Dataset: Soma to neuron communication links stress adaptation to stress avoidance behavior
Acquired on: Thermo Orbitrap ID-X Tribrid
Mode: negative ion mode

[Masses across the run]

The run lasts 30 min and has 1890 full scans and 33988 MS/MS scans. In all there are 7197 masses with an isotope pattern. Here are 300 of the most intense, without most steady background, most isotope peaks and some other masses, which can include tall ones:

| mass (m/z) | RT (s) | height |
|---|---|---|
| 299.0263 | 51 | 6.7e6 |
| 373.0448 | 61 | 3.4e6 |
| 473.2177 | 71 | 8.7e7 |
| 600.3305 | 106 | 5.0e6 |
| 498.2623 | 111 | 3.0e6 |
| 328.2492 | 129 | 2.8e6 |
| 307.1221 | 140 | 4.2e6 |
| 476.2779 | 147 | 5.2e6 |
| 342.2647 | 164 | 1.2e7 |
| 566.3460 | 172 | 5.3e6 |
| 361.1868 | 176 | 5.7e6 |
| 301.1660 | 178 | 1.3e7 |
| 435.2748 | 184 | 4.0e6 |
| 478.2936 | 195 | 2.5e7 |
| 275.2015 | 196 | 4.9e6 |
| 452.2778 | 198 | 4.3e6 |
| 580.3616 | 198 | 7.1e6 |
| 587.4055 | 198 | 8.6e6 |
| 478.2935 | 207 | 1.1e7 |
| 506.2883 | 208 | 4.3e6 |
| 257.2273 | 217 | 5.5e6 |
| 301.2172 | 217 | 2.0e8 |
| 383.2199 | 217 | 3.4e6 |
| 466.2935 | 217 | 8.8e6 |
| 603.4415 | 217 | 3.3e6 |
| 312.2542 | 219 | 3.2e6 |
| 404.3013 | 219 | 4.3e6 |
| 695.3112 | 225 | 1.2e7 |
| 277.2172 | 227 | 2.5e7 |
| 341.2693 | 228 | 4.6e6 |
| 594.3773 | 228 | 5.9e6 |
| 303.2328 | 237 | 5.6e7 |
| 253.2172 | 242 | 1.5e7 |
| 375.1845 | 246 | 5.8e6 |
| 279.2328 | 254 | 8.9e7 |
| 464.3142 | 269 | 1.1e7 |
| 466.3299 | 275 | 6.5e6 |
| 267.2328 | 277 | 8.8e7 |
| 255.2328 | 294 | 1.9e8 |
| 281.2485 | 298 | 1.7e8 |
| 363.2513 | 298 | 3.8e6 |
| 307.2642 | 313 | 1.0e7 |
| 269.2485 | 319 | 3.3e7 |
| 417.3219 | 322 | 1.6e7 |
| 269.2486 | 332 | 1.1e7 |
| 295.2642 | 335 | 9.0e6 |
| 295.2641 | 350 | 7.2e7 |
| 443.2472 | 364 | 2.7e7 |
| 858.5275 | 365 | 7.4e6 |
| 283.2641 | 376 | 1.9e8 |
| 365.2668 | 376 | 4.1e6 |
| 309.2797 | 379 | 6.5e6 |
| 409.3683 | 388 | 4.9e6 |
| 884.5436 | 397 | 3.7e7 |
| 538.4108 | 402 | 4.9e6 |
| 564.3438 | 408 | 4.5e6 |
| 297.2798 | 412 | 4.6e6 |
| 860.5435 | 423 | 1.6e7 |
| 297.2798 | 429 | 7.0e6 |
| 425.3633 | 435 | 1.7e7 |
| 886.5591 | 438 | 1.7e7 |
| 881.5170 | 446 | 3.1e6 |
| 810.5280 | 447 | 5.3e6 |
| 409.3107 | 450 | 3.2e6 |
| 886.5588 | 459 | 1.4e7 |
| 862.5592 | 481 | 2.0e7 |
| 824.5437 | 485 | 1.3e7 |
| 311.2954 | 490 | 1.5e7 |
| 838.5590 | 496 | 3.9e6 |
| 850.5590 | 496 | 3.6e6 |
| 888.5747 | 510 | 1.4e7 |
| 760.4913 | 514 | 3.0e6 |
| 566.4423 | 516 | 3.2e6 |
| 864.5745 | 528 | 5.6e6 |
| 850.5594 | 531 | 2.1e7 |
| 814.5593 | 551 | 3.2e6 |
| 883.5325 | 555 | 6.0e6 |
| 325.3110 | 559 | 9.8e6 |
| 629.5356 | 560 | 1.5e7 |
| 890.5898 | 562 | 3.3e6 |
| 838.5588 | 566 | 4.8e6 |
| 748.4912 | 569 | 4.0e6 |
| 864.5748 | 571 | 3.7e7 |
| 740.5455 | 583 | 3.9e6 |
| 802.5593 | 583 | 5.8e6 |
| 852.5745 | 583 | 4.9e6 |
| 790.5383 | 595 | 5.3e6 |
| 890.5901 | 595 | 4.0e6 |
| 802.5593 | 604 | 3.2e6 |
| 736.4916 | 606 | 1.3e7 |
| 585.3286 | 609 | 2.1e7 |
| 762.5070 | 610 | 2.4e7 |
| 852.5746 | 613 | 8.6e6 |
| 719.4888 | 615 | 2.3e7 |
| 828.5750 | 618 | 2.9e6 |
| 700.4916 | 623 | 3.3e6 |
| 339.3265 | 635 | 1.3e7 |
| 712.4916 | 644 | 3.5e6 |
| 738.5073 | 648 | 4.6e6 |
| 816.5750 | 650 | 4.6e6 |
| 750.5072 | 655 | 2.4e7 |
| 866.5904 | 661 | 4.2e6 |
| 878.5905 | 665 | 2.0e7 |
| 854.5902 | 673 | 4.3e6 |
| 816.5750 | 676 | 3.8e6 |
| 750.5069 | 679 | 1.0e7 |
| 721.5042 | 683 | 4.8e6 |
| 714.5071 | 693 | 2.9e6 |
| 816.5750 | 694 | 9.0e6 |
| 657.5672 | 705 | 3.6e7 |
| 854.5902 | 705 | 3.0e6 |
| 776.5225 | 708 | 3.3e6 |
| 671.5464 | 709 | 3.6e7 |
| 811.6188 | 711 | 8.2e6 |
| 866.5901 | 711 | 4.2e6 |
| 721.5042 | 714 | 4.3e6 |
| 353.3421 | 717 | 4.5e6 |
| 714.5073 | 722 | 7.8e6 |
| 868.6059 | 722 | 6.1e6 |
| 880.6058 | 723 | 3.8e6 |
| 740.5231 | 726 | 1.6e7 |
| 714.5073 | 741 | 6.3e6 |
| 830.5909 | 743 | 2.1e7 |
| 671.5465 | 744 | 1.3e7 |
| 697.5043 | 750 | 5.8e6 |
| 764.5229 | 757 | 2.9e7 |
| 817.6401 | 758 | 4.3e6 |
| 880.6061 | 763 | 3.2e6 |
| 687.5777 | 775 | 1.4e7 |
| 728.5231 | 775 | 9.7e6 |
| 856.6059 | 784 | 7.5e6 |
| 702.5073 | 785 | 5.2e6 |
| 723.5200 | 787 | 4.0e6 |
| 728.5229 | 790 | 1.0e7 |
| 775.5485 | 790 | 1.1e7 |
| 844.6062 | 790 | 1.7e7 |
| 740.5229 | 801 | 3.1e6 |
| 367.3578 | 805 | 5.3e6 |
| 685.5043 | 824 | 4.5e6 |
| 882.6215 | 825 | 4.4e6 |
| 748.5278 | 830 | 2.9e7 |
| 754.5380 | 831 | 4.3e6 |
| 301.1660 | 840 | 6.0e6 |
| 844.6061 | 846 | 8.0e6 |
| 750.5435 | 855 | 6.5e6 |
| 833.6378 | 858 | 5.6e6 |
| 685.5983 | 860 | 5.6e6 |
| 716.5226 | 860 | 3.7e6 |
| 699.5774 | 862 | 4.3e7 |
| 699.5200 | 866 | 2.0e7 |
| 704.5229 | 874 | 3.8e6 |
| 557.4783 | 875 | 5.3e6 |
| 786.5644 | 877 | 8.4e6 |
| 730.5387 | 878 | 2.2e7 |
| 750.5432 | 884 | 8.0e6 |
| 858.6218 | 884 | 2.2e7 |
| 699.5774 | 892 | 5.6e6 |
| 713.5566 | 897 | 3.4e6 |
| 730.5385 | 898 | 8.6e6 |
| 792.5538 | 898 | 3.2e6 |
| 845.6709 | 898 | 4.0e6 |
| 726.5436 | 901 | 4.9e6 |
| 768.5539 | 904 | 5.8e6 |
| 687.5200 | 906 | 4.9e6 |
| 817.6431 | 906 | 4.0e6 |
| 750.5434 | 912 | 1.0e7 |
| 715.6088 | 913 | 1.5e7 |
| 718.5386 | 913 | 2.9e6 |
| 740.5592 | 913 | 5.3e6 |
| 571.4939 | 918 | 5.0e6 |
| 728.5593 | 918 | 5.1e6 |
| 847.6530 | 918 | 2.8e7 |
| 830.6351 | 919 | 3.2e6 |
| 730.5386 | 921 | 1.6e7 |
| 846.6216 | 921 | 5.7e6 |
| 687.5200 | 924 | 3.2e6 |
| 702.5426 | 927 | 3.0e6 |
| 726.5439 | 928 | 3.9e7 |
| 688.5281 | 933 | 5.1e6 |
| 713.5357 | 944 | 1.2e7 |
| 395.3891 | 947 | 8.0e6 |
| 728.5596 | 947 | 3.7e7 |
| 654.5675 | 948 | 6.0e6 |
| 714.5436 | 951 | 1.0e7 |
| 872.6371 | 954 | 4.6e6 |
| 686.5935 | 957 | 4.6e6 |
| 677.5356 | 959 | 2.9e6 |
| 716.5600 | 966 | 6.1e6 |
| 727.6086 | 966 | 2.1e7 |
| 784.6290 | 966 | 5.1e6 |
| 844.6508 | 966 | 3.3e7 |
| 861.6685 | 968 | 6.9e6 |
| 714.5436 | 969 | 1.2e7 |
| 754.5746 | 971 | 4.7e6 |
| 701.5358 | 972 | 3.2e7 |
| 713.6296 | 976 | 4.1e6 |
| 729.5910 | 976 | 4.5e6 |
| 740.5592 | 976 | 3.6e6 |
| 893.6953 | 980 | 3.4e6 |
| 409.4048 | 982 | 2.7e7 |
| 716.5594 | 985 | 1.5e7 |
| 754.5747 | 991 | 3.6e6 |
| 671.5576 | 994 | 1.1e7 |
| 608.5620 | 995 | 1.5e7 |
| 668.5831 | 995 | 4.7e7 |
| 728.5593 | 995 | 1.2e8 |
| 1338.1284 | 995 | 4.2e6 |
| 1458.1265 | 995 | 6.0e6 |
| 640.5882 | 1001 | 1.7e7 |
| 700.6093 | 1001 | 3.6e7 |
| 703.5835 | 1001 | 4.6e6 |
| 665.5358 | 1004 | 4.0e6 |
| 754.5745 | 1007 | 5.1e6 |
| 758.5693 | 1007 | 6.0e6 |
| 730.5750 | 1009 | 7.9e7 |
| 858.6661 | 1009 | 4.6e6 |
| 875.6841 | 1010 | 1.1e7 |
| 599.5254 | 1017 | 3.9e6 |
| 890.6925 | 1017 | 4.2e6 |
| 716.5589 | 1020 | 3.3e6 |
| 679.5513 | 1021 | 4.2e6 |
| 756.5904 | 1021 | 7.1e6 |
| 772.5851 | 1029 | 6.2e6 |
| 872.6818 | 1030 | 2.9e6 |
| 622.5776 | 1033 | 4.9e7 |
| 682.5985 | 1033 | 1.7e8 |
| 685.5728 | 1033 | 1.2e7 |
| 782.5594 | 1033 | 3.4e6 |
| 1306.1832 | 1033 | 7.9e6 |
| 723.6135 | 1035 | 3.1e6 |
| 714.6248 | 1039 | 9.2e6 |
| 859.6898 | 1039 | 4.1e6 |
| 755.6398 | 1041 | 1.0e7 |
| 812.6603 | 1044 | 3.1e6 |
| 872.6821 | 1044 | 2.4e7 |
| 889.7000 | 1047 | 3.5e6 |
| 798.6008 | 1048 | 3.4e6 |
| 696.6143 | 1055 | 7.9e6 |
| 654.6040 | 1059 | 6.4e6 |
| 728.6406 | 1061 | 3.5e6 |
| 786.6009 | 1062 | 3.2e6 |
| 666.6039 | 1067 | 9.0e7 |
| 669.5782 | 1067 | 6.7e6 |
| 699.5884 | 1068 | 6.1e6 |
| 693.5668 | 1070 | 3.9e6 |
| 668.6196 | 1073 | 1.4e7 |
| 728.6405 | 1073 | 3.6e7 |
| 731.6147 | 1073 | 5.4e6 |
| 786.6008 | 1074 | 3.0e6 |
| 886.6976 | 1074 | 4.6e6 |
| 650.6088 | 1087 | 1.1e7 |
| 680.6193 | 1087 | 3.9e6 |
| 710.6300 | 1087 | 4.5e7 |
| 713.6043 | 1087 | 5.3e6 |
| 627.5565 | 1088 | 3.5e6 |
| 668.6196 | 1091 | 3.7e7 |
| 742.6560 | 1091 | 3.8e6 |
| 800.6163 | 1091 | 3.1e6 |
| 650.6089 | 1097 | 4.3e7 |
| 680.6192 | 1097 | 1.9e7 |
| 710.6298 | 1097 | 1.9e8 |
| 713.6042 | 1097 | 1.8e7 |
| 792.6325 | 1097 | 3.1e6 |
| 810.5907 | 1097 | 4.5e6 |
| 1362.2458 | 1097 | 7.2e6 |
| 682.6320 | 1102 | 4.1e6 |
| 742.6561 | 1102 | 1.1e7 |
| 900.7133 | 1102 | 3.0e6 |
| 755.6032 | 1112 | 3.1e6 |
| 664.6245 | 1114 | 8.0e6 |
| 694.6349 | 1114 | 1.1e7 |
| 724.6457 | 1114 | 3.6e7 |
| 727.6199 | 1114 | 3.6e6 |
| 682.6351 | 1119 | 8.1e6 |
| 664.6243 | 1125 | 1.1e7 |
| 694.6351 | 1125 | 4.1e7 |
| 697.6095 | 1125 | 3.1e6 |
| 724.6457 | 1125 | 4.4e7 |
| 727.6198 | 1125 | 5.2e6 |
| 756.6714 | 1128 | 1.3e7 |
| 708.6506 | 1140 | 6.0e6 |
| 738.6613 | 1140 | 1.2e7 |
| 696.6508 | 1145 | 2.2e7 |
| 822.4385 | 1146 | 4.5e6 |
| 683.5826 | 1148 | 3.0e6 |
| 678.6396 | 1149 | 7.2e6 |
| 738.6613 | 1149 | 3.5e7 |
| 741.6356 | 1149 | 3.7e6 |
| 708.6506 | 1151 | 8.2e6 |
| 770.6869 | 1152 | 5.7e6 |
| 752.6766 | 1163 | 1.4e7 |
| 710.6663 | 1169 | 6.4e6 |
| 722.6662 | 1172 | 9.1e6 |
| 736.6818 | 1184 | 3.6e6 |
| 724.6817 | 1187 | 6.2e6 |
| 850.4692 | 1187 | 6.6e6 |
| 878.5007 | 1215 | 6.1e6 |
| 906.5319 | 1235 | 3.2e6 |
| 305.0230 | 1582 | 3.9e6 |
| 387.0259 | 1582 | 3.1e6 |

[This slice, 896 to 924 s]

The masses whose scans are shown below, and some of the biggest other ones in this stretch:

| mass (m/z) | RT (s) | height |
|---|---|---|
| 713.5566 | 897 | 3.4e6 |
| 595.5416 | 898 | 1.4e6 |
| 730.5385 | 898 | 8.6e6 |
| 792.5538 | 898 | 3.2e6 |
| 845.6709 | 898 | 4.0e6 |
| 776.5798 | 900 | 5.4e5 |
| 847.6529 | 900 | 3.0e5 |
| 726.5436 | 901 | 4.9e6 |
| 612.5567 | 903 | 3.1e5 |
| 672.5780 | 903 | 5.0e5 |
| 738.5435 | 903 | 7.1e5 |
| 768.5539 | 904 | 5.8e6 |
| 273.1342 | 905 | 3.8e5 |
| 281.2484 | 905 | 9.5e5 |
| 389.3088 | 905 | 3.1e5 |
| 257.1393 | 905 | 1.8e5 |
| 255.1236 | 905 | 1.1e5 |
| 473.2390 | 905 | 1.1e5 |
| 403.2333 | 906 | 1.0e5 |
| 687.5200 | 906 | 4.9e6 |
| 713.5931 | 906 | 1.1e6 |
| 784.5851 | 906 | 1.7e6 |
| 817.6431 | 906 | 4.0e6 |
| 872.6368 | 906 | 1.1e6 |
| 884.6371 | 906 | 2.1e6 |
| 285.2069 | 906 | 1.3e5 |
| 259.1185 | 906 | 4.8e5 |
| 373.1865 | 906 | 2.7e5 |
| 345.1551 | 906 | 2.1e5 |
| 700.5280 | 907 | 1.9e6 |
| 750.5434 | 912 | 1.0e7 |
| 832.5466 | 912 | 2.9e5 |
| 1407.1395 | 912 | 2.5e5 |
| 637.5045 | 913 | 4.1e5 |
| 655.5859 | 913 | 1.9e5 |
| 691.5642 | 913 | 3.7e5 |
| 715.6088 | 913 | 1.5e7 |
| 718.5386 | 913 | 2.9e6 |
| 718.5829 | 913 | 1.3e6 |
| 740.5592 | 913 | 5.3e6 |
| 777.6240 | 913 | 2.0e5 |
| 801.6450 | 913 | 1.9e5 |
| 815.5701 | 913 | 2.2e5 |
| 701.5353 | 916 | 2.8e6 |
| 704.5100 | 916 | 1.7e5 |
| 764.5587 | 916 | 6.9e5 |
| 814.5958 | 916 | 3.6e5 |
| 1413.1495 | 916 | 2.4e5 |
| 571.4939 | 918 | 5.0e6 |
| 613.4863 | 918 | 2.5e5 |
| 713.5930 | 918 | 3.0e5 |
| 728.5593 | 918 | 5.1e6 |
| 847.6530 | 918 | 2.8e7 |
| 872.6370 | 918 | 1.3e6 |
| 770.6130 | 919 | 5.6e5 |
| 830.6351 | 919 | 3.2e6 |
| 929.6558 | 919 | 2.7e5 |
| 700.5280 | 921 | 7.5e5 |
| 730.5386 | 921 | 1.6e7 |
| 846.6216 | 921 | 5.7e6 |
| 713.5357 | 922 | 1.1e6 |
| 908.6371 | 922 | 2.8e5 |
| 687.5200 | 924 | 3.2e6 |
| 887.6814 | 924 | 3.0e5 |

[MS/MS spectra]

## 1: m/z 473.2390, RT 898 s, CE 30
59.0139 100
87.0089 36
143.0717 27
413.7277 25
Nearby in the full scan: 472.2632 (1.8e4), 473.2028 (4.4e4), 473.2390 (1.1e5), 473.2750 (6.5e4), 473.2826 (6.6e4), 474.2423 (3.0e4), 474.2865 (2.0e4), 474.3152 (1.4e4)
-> Tentative composition C23H37O10-. A better scan would help confirm this. The spectrum may be mixed.
Peaks: 59.0139 C2H3O2-; 87.0089 C3H3O3-; 143.0717 C7H11O3-

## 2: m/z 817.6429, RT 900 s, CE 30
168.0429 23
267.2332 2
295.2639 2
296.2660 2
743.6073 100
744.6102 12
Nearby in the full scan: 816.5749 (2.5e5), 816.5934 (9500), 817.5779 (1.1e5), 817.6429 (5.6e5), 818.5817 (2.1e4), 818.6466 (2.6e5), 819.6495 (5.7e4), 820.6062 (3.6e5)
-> [M+CH3COO]- of SM 38:1;O2, C43H87N2O6P.
Peaks: 168.0429 C4H11NO4P-; 743.6073 C42H84N2O6P- (C3H6O2 lost)

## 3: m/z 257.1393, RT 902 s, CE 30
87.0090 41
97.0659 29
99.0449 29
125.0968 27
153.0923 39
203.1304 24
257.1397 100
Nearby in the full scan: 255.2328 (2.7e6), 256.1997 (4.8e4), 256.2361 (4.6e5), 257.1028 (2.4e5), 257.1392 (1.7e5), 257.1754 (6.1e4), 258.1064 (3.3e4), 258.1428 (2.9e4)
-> Composition C13H21O5-; not identified further.
Peaks: 87.0090 C3H3O3-; 97.0659 C6H9O-; 99.0449 C5H7O2-; 125.0968 C8H13O-; 153.0923 C9H13O2-; 257.1397 C13H21O5- precursor

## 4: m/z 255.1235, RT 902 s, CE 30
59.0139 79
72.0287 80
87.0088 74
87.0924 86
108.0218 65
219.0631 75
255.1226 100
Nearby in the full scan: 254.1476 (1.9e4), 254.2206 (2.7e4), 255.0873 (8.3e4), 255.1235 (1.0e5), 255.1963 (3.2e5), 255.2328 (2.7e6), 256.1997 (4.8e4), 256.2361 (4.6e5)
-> Tentative composition C13H19O5-. The spectrum may be mixed.

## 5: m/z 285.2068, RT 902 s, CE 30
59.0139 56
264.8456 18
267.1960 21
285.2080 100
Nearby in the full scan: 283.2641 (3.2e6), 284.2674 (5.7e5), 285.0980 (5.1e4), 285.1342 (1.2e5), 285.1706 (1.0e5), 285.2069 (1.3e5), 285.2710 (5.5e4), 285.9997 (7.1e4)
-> Ion C16H29O4-, likely [M-H]- of C16H30O4; structure open. The spectrum may be mixed.
Peaks: 59.0139 C2H3O2-; 267.1960 C16H27O3- (H2O lost); 285.2080 C16H29O4- precursor

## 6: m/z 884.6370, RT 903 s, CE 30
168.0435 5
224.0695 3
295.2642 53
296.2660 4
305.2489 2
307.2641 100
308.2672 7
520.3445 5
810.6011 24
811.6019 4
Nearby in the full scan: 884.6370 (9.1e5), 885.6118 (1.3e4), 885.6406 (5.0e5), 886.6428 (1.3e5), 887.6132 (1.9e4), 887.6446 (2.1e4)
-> phosphatidylcholine; PC 19:1_20:2; C47H88NO8P; [M+CH3COO]-.
Peaks: 168.0435 C4H11NO4P-; 295.2642 C19H35O2-; 307.2641 C20H35O2-; 810.6011 C46H85NO8P- (C3H6O2 lost)

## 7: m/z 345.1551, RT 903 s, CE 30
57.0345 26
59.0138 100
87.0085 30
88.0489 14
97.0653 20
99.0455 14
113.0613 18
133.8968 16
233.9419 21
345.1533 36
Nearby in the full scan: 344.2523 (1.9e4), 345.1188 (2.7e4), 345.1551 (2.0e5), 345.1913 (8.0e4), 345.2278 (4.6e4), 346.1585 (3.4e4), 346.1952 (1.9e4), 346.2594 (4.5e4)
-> Composition C16H25O8-; not identified further.
Peaks: 57.0345 C3H5O-; 59.0138 C2H3O2-; 87.0085 C3H3O3-; 97.0653 C6H9O-; 99.0455 C5H7O2-; 113.0613 C6H9O2-; 345.1533 C16H25O8- precursor

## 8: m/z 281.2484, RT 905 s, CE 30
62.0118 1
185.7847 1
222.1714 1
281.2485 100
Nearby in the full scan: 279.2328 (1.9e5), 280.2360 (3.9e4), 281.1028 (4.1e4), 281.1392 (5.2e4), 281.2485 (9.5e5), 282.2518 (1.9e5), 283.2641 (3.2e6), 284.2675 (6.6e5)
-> Composition C18H33O2-; not identified further. May be an in-source fragment.

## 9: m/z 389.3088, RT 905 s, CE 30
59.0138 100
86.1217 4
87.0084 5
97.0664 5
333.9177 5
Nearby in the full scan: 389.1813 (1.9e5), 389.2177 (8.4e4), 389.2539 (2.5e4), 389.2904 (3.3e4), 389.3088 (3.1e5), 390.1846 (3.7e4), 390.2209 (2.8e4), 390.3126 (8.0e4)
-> Tentative formulas, best first: C22H45O3S-, score 0.34. The spectrum may be mixed.

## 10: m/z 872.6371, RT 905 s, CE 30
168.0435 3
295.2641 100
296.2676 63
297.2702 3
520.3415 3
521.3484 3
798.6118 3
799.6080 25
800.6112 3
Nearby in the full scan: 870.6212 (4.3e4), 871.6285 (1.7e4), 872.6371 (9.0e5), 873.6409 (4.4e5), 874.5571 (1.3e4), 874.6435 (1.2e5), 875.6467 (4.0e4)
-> Ion C48H91NO10P-, likely [M+CH3COO]- of C46H88NO8P; structure open.
Peaks: 295.2641 C19H35O2-; 799.6080 C45H86NO8P-•

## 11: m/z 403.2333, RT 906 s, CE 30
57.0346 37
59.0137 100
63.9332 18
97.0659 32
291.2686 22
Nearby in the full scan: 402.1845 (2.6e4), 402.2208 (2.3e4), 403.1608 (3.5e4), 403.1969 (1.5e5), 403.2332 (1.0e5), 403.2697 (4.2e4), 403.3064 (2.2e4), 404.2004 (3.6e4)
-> Composition C20H35O8-; not identified further.
Peaks: 57.0346 C3H5O-; 59.0137 C2H3O2-; 97.0659 C6H9O-

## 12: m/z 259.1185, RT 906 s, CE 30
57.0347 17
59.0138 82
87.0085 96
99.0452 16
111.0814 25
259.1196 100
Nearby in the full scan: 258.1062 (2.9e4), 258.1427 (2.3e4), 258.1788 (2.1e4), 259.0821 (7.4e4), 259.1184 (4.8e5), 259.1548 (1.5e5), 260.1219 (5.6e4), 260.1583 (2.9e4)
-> Composition C12H19O6-; not identified further.
Peaks: 57.0347 C3H5O-; 59.0138 C2H3O2-; 87.0085 C3H3O3-; 99.0452 C5H7O2-; 111.0814 C7H11O-; 259.1196 C12H19O6- precursor

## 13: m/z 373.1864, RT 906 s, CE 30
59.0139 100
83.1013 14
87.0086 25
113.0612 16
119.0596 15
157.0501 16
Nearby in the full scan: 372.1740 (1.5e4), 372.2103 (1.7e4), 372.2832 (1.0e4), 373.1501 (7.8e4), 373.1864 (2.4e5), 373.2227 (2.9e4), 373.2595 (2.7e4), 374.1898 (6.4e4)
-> Composition C18H29O8-; not identified further.
Peaks: 59.0139 C2H3O2-; 87.0086 C3H3O3-; 113.0612 C6H9O2-; 157.0501 C7H9O4-

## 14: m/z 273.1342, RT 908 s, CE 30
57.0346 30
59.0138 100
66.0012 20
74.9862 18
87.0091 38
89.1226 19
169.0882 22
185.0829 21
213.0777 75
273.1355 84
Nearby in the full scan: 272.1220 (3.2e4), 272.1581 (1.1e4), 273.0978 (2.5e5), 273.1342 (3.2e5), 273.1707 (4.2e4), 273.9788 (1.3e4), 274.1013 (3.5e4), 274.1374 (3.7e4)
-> Composition C13H21O6-; not identified further.
Peaks: 57.0346 C3H5O-; 59.0138 C2H3O2-; 87.0091 C3H3O3-; 213.0777 C10H13O5- (C3H8O lost); 273.1355 C13H21O6- precursor

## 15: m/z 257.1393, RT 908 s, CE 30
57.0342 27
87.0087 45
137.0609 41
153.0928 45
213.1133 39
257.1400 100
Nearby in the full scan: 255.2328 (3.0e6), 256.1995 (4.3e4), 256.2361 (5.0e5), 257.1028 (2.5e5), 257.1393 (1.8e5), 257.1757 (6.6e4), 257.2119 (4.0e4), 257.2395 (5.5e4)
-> Composition C13H21O5-; not identified further.
Peaks: 57.0342 C3H5O-; 87.0087 C3H3O3-; 137.0609 C8H9O2-; 153.0928 C9H13O2-; 213.1133 C11H17O4- (C2H4O lost); 257.1400 C13H21O5- precursor

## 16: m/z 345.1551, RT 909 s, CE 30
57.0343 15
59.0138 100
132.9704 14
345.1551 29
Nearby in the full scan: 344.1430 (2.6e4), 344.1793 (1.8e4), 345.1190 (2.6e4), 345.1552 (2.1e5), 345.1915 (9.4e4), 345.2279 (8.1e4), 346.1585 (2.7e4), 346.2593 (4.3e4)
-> Tentative composition C16H25O8-.
Peaks: 57.0343 C3H5O-; 59.0138 C2H3O2-; 345.1551 C16H25O8- precursor

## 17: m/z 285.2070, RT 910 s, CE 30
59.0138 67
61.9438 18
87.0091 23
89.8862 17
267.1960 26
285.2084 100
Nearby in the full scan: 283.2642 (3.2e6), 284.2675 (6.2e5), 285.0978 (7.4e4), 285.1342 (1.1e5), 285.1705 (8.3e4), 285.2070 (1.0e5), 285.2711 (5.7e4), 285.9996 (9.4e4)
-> Composition C16H29O4-; not identified further.
Peaks: 59.0138 C2H3O2-; 87.0091 C3H3O3-; 267.1960 C16H27O3- (H2O lost); 285.2084 C16H29O4- precursor

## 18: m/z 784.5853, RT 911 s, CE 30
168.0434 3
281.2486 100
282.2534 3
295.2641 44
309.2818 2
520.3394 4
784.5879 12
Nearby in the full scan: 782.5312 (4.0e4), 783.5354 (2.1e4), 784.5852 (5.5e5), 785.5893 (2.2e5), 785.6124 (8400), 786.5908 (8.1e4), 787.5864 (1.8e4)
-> Ion C44H83NO8P-, likely [M-H]- of C44H84NO8P; structure open.
Peaks: 281.2486 C18H33O2-; 295.2641 C19H35O2-; 784.5879 C44H83NO8P- precursor

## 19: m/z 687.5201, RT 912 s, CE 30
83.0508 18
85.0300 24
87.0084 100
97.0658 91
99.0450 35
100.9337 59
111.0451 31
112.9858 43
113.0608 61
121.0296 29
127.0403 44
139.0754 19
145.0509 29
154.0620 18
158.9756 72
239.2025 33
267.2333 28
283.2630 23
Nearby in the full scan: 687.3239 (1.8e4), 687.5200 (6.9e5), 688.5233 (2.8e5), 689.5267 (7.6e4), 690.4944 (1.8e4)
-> Unknown.

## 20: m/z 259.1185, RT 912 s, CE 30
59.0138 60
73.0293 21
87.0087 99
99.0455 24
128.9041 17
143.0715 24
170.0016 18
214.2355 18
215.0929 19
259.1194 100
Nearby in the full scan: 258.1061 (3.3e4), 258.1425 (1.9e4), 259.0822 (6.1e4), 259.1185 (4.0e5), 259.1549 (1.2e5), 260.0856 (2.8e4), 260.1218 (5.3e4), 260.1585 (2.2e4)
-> Composition C12H19O6-; not identified further. May be an in-source fragment.
Peaks: 59.0138 C2H3O2-; 73.0293 C3H5O2-; 87.0087 C3H3O3-; 99.0455 C5H7O2-; 143.0715 C7H11O3-; 215.0929 C10H15O5- (C2H4O lost); 259.1194 C12H19O6- precursor

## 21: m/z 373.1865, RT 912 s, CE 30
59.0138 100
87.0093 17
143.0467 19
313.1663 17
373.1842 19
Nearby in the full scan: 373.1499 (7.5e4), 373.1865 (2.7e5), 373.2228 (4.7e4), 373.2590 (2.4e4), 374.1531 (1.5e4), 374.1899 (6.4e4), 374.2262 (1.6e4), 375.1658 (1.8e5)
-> Composition C18H29O8-; not identified further.
Peaks: 59.0138 C2H3O2-; 87.0093 C3H3O3-; 313.1663 C16H25O6- (C2H4O2 lost); 373.1842 C18H29O8- precursor

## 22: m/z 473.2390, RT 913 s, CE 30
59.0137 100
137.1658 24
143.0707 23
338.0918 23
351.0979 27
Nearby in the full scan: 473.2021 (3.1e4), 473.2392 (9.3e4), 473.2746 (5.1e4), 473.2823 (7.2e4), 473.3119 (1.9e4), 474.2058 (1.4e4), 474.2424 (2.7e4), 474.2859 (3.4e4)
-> Tentative composition C23H37O10-. A better scan would help confirm this. The spectrum may be mixed.
Peaks: 59.0137 C2H3O2-; 143.0707 C7H11O3-

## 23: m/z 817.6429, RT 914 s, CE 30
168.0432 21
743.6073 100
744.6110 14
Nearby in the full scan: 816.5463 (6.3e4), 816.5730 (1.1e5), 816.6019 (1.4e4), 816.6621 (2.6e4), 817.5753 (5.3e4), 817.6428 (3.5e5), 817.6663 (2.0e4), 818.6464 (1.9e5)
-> [M+CH3COO]- of SM 38:1;O2, C43H87N2O6P.
Peaks: 168.0432 C4H11NO4P-; 743.6073 C42H84N2O6P- (C3H6O2 lost)

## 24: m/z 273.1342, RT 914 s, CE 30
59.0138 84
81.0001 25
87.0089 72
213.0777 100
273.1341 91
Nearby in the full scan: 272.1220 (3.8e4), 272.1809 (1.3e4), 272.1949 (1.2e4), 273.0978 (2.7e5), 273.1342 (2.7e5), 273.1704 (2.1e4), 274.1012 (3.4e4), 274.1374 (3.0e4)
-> Composition C13H21O6-; not identified further.
Peaks: 59.0138 C2H3O2-; 87.0089 C3H3O3-; 213.0777 C10H13O5- (C3H8O lost); 273.1341 C13H21O6- precursor

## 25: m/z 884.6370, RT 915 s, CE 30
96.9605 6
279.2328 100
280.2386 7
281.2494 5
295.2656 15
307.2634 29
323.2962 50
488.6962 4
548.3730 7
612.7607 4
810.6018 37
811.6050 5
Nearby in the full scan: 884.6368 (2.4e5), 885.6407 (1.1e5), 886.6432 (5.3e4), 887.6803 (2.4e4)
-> The fragments point to phosphatidylcholine: PC 18:2_21:1, C47H88NO8P, [M+CH3COO]-.
Peaks: 279.2328 C18H31O2-; 281.2494 C18H33O2-; 307.2634 C20H35O2-; 323.2962 C21H39O2-; 548.3730 C28H55NO7P-; 810.6018 C46H85NO8P- (C3H6O2 lost)

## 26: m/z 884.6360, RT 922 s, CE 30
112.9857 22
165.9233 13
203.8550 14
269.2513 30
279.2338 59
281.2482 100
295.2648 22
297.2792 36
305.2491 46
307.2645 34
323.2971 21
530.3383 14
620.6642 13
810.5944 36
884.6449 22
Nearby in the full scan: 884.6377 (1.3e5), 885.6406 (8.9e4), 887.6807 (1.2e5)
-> Tentative composition C49H91NO10P-.
Peaks: 279.2338 C18H31O2-; 281.2482 C18H33O2-; 295.2648 C19H35O2-; 297.2792 C19H37O2-; 305.2491 C20H33O2-; 307.2645 C20H35O2-; 530.3383 C28H51O7P-•; 884.6449 C49H91NO10P- precursor

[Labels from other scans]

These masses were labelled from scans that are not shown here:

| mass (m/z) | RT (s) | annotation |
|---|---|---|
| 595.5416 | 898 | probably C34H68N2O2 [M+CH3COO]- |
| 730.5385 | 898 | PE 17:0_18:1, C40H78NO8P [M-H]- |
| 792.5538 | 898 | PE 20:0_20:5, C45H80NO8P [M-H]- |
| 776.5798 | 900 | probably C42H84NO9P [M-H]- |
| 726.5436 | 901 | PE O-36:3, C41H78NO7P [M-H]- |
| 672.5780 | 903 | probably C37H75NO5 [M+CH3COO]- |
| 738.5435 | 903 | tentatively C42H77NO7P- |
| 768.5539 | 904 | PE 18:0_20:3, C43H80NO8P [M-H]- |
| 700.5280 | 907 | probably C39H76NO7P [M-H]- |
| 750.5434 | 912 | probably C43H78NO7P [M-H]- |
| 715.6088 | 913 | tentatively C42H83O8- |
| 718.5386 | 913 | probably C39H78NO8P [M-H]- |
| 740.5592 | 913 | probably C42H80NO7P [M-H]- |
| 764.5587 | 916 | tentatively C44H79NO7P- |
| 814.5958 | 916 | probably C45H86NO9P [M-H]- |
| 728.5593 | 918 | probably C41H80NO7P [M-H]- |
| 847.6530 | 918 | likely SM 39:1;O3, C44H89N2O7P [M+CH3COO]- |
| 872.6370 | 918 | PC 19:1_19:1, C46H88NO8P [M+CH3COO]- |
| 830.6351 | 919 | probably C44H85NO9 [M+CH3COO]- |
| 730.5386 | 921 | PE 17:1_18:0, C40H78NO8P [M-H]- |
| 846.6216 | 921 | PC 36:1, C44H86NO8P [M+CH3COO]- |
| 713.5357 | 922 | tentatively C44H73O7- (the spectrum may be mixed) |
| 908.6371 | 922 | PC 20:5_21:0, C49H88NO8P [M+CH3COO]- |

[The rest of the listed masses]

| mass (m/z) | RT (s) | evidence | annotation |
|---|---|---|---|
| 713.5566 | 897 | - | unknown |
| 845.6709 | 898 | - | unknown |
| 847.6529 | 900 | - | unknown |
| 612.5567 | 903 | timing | probably [M-H]- of the molecule that gives 672.5780 (C37H75NO5) |
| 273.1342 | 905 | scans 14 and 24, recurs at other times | C13H21O6- (perhaps background, or a peak's tail) |
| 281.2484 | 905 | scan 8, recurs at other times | probably C18H33O2- (perhaps background, or a peak's tail) |
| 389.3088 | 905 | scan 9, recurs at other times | unknown (perhaps background, or a peak's tail) |
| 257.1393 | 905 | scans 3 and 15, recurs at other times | C13H21O5- (perhaps background, or a peak's tail) |
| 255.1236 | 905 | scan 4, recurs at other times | tentatively C13H19O5- (the spectrum may be mixed) (perhaps background, or a peak's tail) |
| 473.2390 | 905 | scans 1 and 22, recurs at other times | tentatively C23H37O10- (the spectrum may be mixed) (perhaps background, or a peak's tail) |
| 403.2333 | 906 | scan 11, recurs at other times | C20H35O8- (perhaps background, or a peak's tail) |
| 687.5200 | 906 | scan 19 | unknown |
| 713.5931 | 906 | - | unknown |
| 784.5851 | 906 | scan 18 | probably C44H84NO8P [M-H]- |
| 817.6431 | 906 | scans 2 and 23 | SM 38:1;O2, C43H87N2O6P [M+CH3COO]- |
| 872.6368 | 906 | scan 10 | probably C46H88NO8P [M+CH3COO]- |
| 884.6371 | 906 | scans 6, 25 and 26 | PC 19:1_20:2, C47H88NO8P [M+CH3COO]- |
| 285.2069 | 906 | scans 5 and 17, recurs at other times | probably C16H30O4 [M-H]- (the spectrum may be mixed) (perhaps background, or a peak's tail) |
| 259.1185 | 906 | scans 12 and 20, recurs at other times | C12H19O6- (perhaps background, or a peak's tail) |
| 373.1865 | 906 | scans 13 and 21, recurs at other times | C18H29O8- (perhaps background, or a peak's tail) |
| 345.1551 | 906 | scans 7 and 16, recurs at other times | C16H25O8- (perhaps background, or a peak's tail) |
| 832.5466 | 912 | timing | probably [M-H+CH3COONa]- of the molecule that gives 750.5434 (C43H78NO7P) |
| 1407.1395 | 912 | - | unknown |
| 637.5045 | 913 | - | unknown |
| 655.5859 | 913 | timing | probably [M-H]- of the molecule that gives 715.6088 (tentatively C40H80O6) |
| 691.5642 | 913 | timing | probably [M+Cl]- of the molecule that gives 715.6088 (tentatively C40H80O6) |
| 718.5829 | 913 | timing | probably [M+NO3]- of the molecule that gives 715.6088 (tentatively C40H80O6) |
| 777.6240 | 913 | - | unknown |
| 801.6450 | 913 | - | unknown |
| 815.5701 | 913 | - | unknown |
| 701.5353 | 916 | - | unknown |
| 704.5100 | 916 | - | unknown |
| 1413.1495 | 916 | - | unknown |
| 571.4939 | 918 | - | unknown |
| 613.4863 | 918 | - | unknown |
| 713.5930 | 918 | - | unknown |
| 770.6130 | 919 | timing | probably [M-H]- of the molecule that gives 830.6351 (C44H85NO9) |
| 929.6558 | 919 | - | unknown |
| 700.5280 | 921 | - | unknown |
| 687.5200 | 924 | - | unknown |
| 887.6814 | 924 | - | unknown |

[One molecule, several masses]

- At 903 s, 2 masses probably come from one molecule, C37H75NO5: 672.5780 [M+CH3COO]- and 612.5567 [M-H]-.
- At 912 s, 2 masses probably come from one molecule, C43H78NO7P: 750.5434 [M-H]- and 832.5466 [M-H+CH3COONa]-.
- At 913 s, 4 masses probably come from one molecule, C40H80O6: 715.6088 [M+CH3COO]-, 655.5859 [M-H]-, 691.5642 [M+Cl]- and 718.5829 [M+NO3]-.
- At 919 s, 2 masses probably come from one molecule, C44H85NO9: 830.6351 [M+CH3COO]- and 770.6130 [M-H]-.